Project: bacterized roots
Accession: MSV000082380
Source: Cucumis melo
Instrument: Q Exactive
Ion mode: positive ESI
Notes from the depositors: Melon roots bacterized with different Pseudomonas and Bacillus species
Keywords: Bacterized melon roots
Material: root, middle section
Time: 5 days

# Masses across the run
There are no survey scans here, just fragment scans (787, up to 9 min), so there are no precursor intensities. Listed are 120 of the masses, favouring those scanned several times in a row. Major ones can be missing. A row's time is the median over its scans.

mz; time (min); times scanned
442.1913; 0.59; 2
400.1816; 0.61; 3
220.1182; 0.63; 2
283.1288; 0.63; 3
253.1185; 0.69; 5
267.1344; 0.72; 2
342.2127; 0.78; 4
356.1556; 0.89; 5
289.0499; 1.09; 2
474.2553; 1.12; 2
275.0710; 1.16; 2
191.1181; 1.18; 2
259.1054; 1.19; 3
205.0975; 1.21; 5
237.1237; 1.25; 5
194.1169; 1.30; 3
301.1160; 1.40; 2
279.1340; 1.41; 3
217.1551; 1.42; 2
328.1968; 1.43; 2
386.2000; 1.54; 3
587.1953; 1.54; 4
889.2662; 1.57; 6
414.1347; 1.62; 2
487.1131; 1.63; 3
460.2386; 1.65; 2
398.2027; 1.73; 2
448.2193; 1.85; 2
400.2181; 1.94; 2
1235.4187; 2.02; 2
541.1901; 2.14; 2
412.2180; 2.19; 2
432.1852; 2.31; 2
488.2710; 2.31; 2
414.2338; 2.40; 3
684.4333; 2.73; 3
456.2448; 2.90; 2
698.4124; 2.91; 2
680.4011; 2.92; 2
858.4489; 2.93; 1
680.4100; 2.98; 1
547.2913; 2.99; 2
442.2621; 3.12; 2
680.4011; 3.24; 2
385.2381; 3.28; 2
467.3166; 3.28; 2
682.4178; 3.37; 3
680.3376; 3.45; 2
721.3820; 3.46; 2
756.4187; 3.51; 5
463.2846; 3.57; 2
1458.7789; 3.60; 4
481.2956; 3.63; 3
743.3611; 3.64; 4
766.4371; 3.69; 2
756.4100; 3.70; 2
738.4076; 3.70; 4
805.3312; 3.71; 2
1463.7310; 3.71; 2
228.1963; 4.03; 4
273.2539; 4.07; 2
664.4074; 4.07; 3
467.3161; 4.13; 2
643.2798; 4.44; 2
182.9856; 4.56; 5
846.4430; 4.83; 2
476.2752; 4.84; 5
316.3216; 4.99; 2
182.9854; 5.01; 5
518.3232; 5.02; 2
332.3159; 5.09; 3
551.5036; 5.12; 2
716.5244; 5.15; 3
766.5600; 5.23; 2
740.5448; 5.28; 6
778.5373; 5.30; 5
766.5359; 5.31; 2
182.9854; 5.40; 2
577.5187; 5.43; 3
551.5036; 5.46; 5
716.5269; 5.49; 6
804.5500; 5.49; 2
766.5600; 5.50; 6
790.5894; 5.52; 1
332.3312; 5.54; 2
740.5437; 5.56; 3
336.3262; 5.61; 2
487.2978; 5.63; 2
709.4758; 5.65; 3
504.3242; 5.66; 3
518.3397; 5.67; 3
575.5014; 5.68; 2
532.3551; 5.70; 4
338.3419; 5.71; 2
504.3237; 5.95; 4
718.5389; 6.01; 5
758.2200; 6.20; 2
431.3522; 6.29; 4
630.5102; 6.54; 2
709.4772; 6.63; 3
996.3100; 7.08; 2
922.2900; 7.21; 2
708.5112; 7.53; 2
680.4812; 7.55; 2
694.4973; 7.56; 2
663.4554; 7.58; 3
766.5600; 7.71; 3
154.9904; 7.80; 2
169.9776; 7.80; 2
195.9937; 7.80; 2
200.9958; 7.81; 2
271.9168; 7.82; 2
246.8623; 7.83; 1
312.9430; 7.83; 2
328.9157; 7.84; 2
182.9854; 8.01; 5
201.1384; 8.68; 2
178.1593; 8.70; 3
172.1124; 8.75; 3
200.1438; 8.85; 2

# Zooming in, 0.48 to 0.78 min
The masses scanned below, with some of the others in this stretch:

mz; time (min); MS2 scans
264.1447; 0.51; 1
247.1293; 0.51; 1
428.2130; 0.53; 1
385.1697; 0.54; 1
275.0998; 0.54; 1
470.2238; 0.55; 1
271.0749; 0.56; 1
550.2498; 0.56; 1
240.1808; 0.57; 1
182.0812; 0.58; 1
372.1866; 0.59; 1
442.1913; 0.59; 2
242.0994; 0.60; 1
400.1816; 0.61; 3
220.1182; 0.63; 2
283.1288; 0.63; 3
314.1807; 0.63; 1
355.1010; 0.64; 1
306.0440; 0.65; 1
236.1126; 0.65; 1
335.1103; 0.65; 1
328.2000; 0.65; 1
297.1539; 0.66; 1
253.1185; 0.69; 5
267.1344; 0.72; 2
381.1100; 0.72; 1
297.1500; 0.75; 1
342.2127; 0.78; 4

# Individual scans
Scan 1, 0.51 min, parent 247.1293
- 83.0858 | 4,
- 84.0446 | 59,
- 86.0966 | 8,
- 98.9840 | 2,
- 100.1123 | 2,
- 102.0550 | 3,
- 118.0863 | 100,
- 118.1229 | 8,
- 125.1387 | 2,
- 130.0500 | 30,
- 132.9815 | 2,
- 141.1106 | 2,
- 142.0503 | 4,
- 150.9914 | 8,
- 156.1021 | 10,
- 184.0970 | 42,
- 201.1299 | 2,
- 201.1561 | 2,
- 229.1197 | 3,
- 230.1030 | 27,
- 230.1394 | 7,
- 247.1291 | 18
[M+H]+ of C10H18N2O5, probably gamma-glutamylvaline, CC(C)C(NC(=O)CCC(N)C(=O)O)C(=O)O.
Peaks:
- 84.0446 = C4H6NO+
- 86.0966 = C5H12N+
- 118.0863 = C5H12NO2+ from *NC(C(=O)O)C(C)C
- 118.1229 = C6H16NO+
- 130.0500 = C5H8NO3+ from *C(=O)CCC(N)C(=O)O
- 156.1021 = C8H14NO2+ (C2H5NO3 lost)
- 184.0970 = C9H14NO3+ (CH5NO2 lost)
- 230.1030 = C10H16NO5+ (NH3 lost)
- 247.1291 = C10H19N2O5+ (precursor)
Structure candidates for C10H18N2O5 [M+H]+, most likely first:
- gamma-glutamylvaline, CC(C)C(NC(=O)CCC(N)C(=O)O)C(=O)O 0.71
- 2-amino-5-[[(1S)-1-carboxybutyl]amino]-5-oxopentanoic acid, CCCC(NC(=O)CCC(N)C(=O)O)C(=O)O 0.08
- something else 0.21

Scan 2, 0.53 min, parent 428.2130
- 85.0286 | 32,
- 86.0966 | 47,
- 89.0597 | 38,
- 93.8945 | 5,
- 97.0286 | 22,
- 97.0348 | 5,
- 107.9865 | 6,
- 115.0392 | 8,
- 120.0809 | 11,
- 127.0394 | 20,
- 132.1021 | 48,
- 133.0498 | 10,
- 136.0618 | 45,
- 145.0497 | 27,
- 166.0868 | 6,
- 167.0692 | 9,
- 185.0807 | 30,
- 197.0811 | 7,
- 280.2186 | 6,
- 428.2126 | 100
Best ion formula, uncertain: C17H34NO11+. This spectrum alone may not be enough to confirm it.
Peaks:
- 85.0286 = C4H5O2+
- 89.0597 = C4H9O2+
- 97.0286 = C5H5O2+
- 115.0392 = C5H7O3+
- 127.0394 = C6H7O3+
- 133.0498 = C5H9O4+
- 145.0497 = C6H9O4+
- 166.0868 = C9H12NO2+
- 185.0807 = C9H13O4+
- 197.0811 = C10H13O4+
- 428.2126 = C17H34NO11+ (precursor)

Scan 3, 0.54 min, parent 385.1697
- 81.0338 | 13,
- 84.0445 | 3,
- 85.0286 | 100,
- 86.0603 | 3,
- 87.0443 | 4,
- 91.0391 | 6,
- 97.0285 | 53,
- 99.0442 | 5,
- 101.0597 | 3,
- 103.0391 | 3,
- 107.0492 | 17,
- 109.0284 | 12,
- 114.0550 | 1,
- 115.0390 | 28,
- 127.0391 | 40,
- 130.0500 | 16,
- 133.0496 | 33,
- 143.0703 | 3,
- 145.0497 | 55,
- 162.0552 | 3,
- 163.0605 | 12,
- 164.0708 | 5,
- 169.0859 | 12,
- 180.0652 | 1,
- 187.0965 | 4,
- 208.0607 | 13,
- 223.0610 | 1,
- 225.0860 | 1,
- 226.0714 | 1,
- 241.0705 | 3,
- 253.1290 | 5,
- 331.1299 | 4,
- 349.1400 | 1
C15H29O11+; most likely C15H28O11 as [M+H]+. No structure assigned.
Peaks:
- 81.0338 = C5H5O+
- 85.0286 = C4H5O2+
- 91.0391 = C3H7O3+
- 97.0285 = C5H5O2+
- 99.0442 = C5H7O2+
- 107.0492 = C7H7O+
- 109.0284 = C6H5O2+
- 115.0390 = C5H7O3+
- 127.0391 = C6H7O3+
- 133.0496 = C5H9O4+
- 145.0497 = C6H9O4+
- 163.0605 = C6H11O5+
- 169.0859 = C9H13O3+
- 253.1290 = C10H21O7+

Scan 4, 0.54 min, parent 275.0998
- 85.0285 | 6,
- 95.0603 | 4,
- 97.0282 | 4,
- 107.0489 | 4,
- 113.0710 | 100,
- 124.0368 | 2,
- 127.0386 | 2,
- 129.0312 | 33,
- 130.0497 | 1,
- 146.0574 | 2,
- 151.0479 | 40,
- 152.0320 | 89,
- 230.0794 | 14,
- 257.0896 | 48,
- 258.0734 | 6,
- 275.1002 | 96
Best ion formula, uncertain: C12H16N2NaO4+.
Peaks:
- 85.0285 = C4H5O2+
- 113.0710 = C5H9N2O+
- 129.0312 = C7H6NaO+
- 151.0479 = C5H8N2NaO2+
- 152.0320 = C5H7NNaO3+
- 230.0794 = C11H13NNaO3+ (CH3NO lost)
- 257.0896 = C12H14N2NaO3+ (H2O lost)
- 258.0734 = C12H13NNaO4+ (NH3 lost)
- 275.1002 = C12H16N2NaO4+ (precursor)
Structure candidates for C12H16N2O4 [M+Na]+, most likely first:
- NC(CCC(=O)NCc1ccccc1O)C(=O)O 0.21
- NC(CCC(=O)NCc1ccc(O)cc1)C(=O)O 0.10
- something else 0.69

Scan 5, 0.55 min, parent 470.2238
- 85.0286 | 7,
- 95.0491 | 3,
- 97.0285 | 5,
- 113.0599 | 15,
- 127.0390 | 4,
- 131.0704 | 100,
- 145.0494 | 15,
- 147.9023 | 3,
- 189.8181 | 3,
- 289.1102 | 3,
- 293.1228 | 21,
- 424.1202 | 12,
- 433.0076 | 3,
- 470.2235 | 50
C19H36NO12+; most likely C19H32O12 as [M+NH4]+. No structure assigned.
Peaks:
- 85.0286 = C4H5O2+
- 97.0285 = C5H5O2+
- 113.0599 = C6H9O2+
- 131.0704 = C6H11O3+
- 145.0494 = C6H9O4+
- 293.1228 = C12H21O8+
- 470.2235 = C19H36NO12+ (precursor)

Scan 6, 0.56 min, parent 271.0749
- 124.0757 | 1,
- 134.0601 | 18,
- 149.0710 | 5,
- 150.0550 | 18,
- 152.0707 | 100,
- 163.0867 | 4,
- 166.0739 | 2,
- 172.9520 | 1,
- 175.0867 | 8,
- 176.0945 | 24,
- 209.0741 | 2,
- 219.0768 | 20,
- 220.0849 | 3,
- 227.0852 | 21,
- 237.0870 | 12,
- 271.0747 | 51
[M+H]+ of C11H14N2O4S; best candidate, uncertain: Cc1ncc(CO)c(C2NC(C(=O)O)CS2)c1O.
Peaks:
- 134.0601 = C8H8NO+
- 149.0710 = C8H9N2O+
- 150.0550 = C8H8NO2+
- 152.0707 = C8H10NO2+
- 163.0867 = C9H11N2O+
- 175.0867 = C10H11N2O+ (CH4O3S lost)
- 176.0945 = C10H12N2O+•
- 219.0768 = C11H11N2O3+
- 227.0852 = C10H15N2O2S+ (CO2 lost)
- 237.0870 = C11H13N2O4+ (H2S lost)
- 271.0747 = C11H15N2O4S+ (precursor)
Structure candidates for C11H14N2O4S [M+H]+, most likely first:
- Cc1ncc(CO)c(C2NC(C(=O)O)CS2)c1O 0.56
- Cc1ncc(CO)c(C=NC(CS)C(=O)O)c1O (in silico) 0.07
- something else 0.37

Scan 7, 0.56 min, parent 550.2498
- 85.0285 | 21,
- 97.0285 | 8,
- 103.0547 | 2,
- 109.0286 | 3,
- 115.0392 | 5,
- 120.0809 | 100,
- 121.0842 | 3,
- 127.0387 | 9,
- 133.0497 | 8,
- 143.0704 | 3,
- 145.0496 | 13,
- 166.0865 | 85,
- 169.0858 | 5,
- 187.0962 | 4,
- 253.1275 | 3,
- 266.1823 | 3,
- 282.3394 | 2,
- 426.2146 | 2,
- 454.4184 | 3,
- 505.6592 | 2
Candidate ion formulas, none certain: C24H40NO13+, score 0.84. The first would be C24H36O13 as [M+NH4]+. If C24H40NO13+: peaks explained: 169.0858 C9H13O3+, 166.0865 C9H12NO2+, 145.0496 C6H9O4+, 133.0497 C5H9O4+, 127.0387 C6H7O3+, 115.0392 C5H7O3+, 97.0285 C5H5O2+, 85.0285 C4H5O2+. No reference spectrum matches.

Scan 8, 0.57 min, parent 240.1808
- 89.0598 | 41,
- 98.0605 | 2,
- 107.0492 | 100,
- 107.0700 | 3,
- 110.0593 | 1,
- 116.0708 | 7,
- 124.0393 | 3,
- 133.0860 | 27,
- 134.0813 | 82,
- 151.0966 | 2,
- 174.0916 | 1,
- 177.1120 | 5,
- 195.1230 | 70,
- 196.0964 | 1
[M+NH4]+ of C10H22O5; best candidate, uncertain: 3,6,9,12-Tetraoxatetradecan-1-ol, CCOCCOCCOCCOCCO. This scan alone may not settle the call.
Peaks:
- 89.0598 = C4H9O2+
- 107.0492 = C7H7O+
- 177.1120 = C8H17O4+
- 195.1230 = C8H19O5+ (C2H7N lost)
Structure candidates for C10H22O5 [M+NH4]+, most likely first:
- 3,6,9,12-Tetraoxatetradecan-1-ol, CCOCCOCCOCCOCCO 0.67
- something else 0.33

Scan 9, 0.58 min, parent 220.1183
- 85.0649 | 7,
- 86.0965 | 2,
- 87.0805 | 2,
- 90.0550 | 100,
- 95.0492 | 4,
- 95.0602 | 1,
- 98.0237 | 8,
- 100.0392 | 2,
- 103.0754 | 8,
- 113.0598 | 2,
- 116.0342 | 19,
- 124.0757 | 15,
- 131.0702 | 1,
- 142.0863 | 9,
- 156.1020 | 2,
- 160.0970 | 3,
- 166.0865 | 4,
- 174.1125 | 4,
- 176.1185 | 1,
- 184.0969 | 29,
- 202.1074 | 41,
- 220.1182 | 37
Neutral formula C9H17NO5 ([M+H]+); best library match pantothenic acid, SMILES CC(C)(CO)C(O)C(=O)NCCC(=O)O.
Peaks:
- 85.0649 = C5H9O+
- 86.0965 = C5H12N+
- 87.0805 = C5H11O+
- 90.0550 = C3H8NO2+
- 95.0492 = C6H7O+
- 98.0237 = C4H4NO2+
- 100.0392 = C4H6NO2+
- 103.0754 = C5H11O2+ from *C(O)C(C)(C)CO
- 113.0598 = C6H9O2+
- 116.0342 = C4H6NO3+ from *C(=O)NCCC(=O)O
- 124.0757 = C7H10NO+
- 131.0702 = C6H11O3+ from *C(=O)C(O)C(C)(C)CO
- 142.0863 = C7H12NO2+ (C2H6O3 lost)
- 156.1020 = C8H14NO2+ (CH2O2 + H2O lost)
- 160.0970 = C7H14NO3+ from *CNC(=O)C(O)C(C)(C)CO
- 166.0865 = C9H12NO2+ (3 H2O lost)
- 174.1125 = C8H16NO3+ (CH2O2 lost)
- 184.0969 = C9H14NO3+ (2 H2O lost)
- 202.1074 = C9H16NO4+ (H2O lost)
- 220.1182 = C9H18NO5+ (precursor)

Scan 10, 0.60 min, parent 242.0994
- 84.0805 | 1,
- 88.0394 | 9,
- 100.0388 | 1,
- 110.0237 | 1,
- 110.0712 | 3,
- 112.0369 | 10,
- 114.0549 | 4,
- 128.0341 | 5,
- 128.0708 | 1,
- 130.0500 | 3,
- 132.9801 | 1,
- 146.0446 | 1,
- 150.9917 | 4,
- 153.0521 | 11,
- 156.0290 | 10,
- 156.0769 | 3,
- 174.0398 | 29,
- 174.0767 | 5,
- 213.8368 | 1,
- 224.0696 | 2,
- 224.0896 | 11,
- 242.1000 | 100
Elutes with scan 9, and the two masses fit one molecule, C9H17NO5, as [M+H]+ there and [M+Na]+ here. The ion is then C9H17NNaO5+.
Peaks:
- 88.0394 = C3H6NO2+
- 112.0369 = C3H7NNaO2+
- 114.0549 = C5H8NO2+
- 128.0341 = C5H6NO3+
- 128.0708 = C6H10NO2+
- 130.0500 = C5H8NO3+
- 146.0446 = C5H8NO4+ (C4H9NaO lost)
- 153.0521 = C6H10NaO3+ (C3H7NO2 lost)
- 174.0767 = C7H12NO4+ (C2H5NaO lost)
- 224.0896 = C9H15NNaO4+ (H2O lost)
- 242.1000 = C9H17NNaO5+ (precursor)

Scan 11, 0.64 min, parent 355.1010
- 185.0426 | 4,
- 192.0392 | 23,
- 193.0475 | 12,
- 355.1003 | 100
[M+Na]+ of C14H20O9; a weak lead is Leonuriside A, COc1cc(O)cc(OC)c1OC1OC(CO)C(O)C(O)C1O or something close to it.
Peaks:
- 185.0426 = C6H10NaO5+
- 192.0392 = C8H9NaO4+•
- 193.0475 = C8H10NaO4+
- 355.1003 = C14H20NaO9+ (precursor)
Structure candidates for C14H20O9 [M+Na]+, most likely first:
- Leonuriside A, COc1cc(O)cc(OC)c1OC1OC(CO)C(O)C(O)C1O 0.32
- Koaburaside, COc1cc(OC2OC(CO)C(O)C(O)C2O)cc(OC)c1O 0.16
- something else 0.52

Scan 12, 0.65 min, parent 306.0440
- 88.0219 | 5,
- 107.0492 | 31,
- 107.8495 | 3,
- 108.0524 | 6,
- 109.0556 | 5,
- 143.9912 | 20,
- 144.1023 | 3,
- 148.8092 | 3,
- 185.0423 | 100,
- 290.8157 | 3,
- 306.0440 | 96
[M+Na]+ of C9H17NO5S2, probably CN(C)C(=S)SC1OC(CO)C(O)C(O)C1O.
Peaks:
- 88.0219 = C3H6NS+
- 107.0492 = C7H7O+
- 143.9912 = C3H7NNaS2+
- 306.0440 = C9H17NNaO5S2+ (precursor)
Structure candidates for C9H17NO5S2 [M+Na]+, most likely first:
- CN(C)C(=S)SC1OC(CO)C(O)C(O)C1O 0.73
- something else 0.27

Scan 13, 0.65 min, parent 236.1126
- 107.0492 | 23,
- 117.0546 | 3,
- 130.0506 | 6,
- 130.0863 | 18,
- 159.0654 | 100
[M+NH4]+ of C9H14O6, probably triacetin, CC(=O)OCC(COC(C)=O)OC(C)=O.
Peaks:
- 107.0492 = C7H7O+
- 159.0654 = C7H11O4+ (C2H7NO2 lost)
Structure candidates for C9H14O6 [M+NH4]+, most likely first:
- triacetin, CC(=O)OCC(COC(C)=O)OC(C)=O 0.89
- 1,1-diacetyloxypropan-2-yl acetate, CC(=O)OC(C)C(OC(C)=O)OC(C)=O 0.04
- something else 0.07

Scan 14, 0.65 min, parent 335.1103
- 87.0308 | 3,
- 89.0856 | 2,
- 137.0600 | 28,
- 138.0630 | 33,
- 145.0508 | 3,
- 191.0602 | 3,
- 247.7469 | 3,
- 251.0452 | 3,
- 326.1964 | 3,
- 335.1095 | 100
Ion formula C12H24KO8+; adduct and structure open. Another ion of the same compound would help confirm this.

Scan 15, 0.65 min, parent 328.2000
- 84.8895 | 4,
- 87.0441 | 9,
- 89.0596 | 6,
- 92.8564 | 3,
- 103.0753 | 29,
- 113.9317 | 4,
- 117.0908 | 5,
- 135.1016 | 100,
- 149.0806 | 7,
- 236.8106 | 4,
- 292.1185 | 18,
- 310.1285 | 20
By mass alone: 135.1016 C6H15O3+, 103.0753 C5H11O2+, 89.0596 C4H9O2+, 87.0441 C4H7O2+. No formula scored well. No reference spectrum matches.

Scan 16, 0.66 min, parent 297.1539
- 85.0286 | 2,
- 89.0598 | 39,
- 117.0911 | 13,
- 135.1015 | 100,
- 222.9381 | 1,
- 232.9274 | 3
Best ion formula, uncertain: C12H25O8+.
Peaks:
- 89.0598 = C4H9O2+
- 117.0911 = C6H13O2+
- 135.1015 = C6H15O3+

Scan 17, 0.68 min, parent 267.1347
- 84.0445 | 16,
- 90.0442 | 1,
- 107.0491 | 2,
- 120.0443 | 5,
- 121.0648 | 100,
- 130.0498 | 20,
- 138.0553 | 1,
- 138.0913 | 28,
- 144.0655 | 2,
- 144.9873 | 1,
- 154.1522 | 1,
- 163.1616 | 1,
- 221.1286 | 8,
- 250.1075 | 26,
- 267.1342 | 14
[M+H]+ of C13H18N2O4, probably gamma-glutamyltyramine, NC(CCC(=O)NCCc1ccc(O)cc1)C(=O)O.
Peaks:
- 84.0445 = C4H6NO+
- 120.0443 = C7H6NO+
- 121.0648 = C8H9O+ from *CCc1ccc(O)cc1
- 130.0498 = C5H8NO3+ from *C(=O)CCC(N)C(=O)O
- 138.0913 = C8H12NO+ from *NCCc1ccc(O)cc1
- 221.1286 = C12H17N2O2+ (CH2O2 lost)
- 250.1075 = C13H16NO4+ (NH3 lost)
- 267.1342 = C13H19N2O4+ (precursor)
Structure candidates for C13H18N2O4 [M+H]+, most likely first:
- gamma-glutamyltyramine, NC(CCC(=O)NCCc1ccc(O)cc1)C(=O)O 0.72
- NC(=O)CCC(NCCc1ccc(O)cc1)C(=O)O 0.03
- something else 0.25

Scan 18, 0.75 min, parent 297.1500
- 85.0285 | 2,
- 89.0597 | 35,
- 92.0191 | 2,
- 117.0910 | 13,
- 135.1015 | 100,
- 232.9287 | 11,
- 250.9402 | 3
By mass alone: 135.1015 C6H15O3+, 117.0910 C6H13O2+, 89.0597 C4H9O2+. Often a marker: 89.0597 (polyethylene glycol unit); isomers are possible. Candidate ion formulas, none certain: C19H21O3+, score 0.30. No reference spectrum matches.

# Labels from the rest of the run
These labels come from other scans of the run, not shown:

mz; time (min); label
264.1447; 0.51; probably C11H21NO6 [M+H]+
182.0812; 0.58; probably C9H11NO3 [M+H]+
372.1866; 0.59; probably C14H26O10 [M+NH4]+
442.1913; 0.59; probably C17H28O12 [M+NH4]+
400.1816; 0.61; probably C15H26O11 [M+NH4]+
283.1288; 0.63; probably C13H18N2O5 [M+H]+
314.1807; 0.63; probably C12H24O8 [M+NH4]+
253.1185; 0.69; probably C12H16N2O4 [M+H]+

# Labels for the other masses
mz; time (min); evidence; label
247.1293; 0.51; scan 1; likely gamma-glutamylvaline, C10H18N2O5 [M+H]+
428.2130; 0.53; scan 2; tentatively C17H34NO11+
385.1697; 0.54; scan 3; probably C15H28O11 [M+H]+
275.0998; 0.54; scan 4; tentatively C12H16N2NaO4+
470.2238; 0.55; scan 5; probably C19H32O12 [M+NH4]+
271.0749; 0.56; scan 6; tentatively Cc1ncc(CO)c(C2NC(C(=O)O)CS2)c1O, C11H14N2O4S [M+H]+
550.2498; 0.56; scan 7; unassigned
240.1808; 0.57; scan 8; tentatively 3,6,9,12-Tetraoxatetradecan-1-ol, C10H22O5 [M+NH4]+, usually a lab contaminant
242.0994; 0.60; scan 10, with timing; probably [M+Na]+ of the molecule that gives 220.1182 (putatively pantothenic acid)
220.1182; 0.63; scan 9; putatively pantothenic acid, C9H17NO5 [M+H]+
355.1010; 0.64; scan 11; tentatively Leonuriside A or an isomer, C14H20O9 [M+Na]+
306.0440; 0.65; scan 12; likely CN(C)C(=S)SC1OC(CO)C(O)C(O)C1O, C9H17NO5S2 [M+Na]+
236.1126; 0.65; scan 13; likely triacetin, C9H14O6 [M+NH4]+
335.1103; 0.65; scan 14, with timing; probably [M+K]+ of the molecule that gives 314.1807 (C12H24O8)
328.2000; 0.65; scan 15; unassigned
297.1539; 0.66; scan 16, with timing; probably [M+H]+ of the molecule that gives 314.1807 (C12H24O8)
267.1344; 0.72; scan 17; likely gamma-glutamyltyramine, C13H18N2O4 [M+H]+
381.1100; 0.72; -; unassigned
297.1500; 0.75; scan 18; unassigned
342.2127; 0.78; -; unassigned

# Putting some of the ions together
- At 0.63 min, 2 masses probably come from one molecule, putatively pantothenic acid (C9H17NO5): 220.1182 [M+H]+ and 242.0994 [M+Na]+.
- At 0.63 min, 3 masses probably come from one molecule, C12H24O8: 314.1807 [M+NH4]+, 297.1539 [M+H]+ and 335.1103 [M+K]+.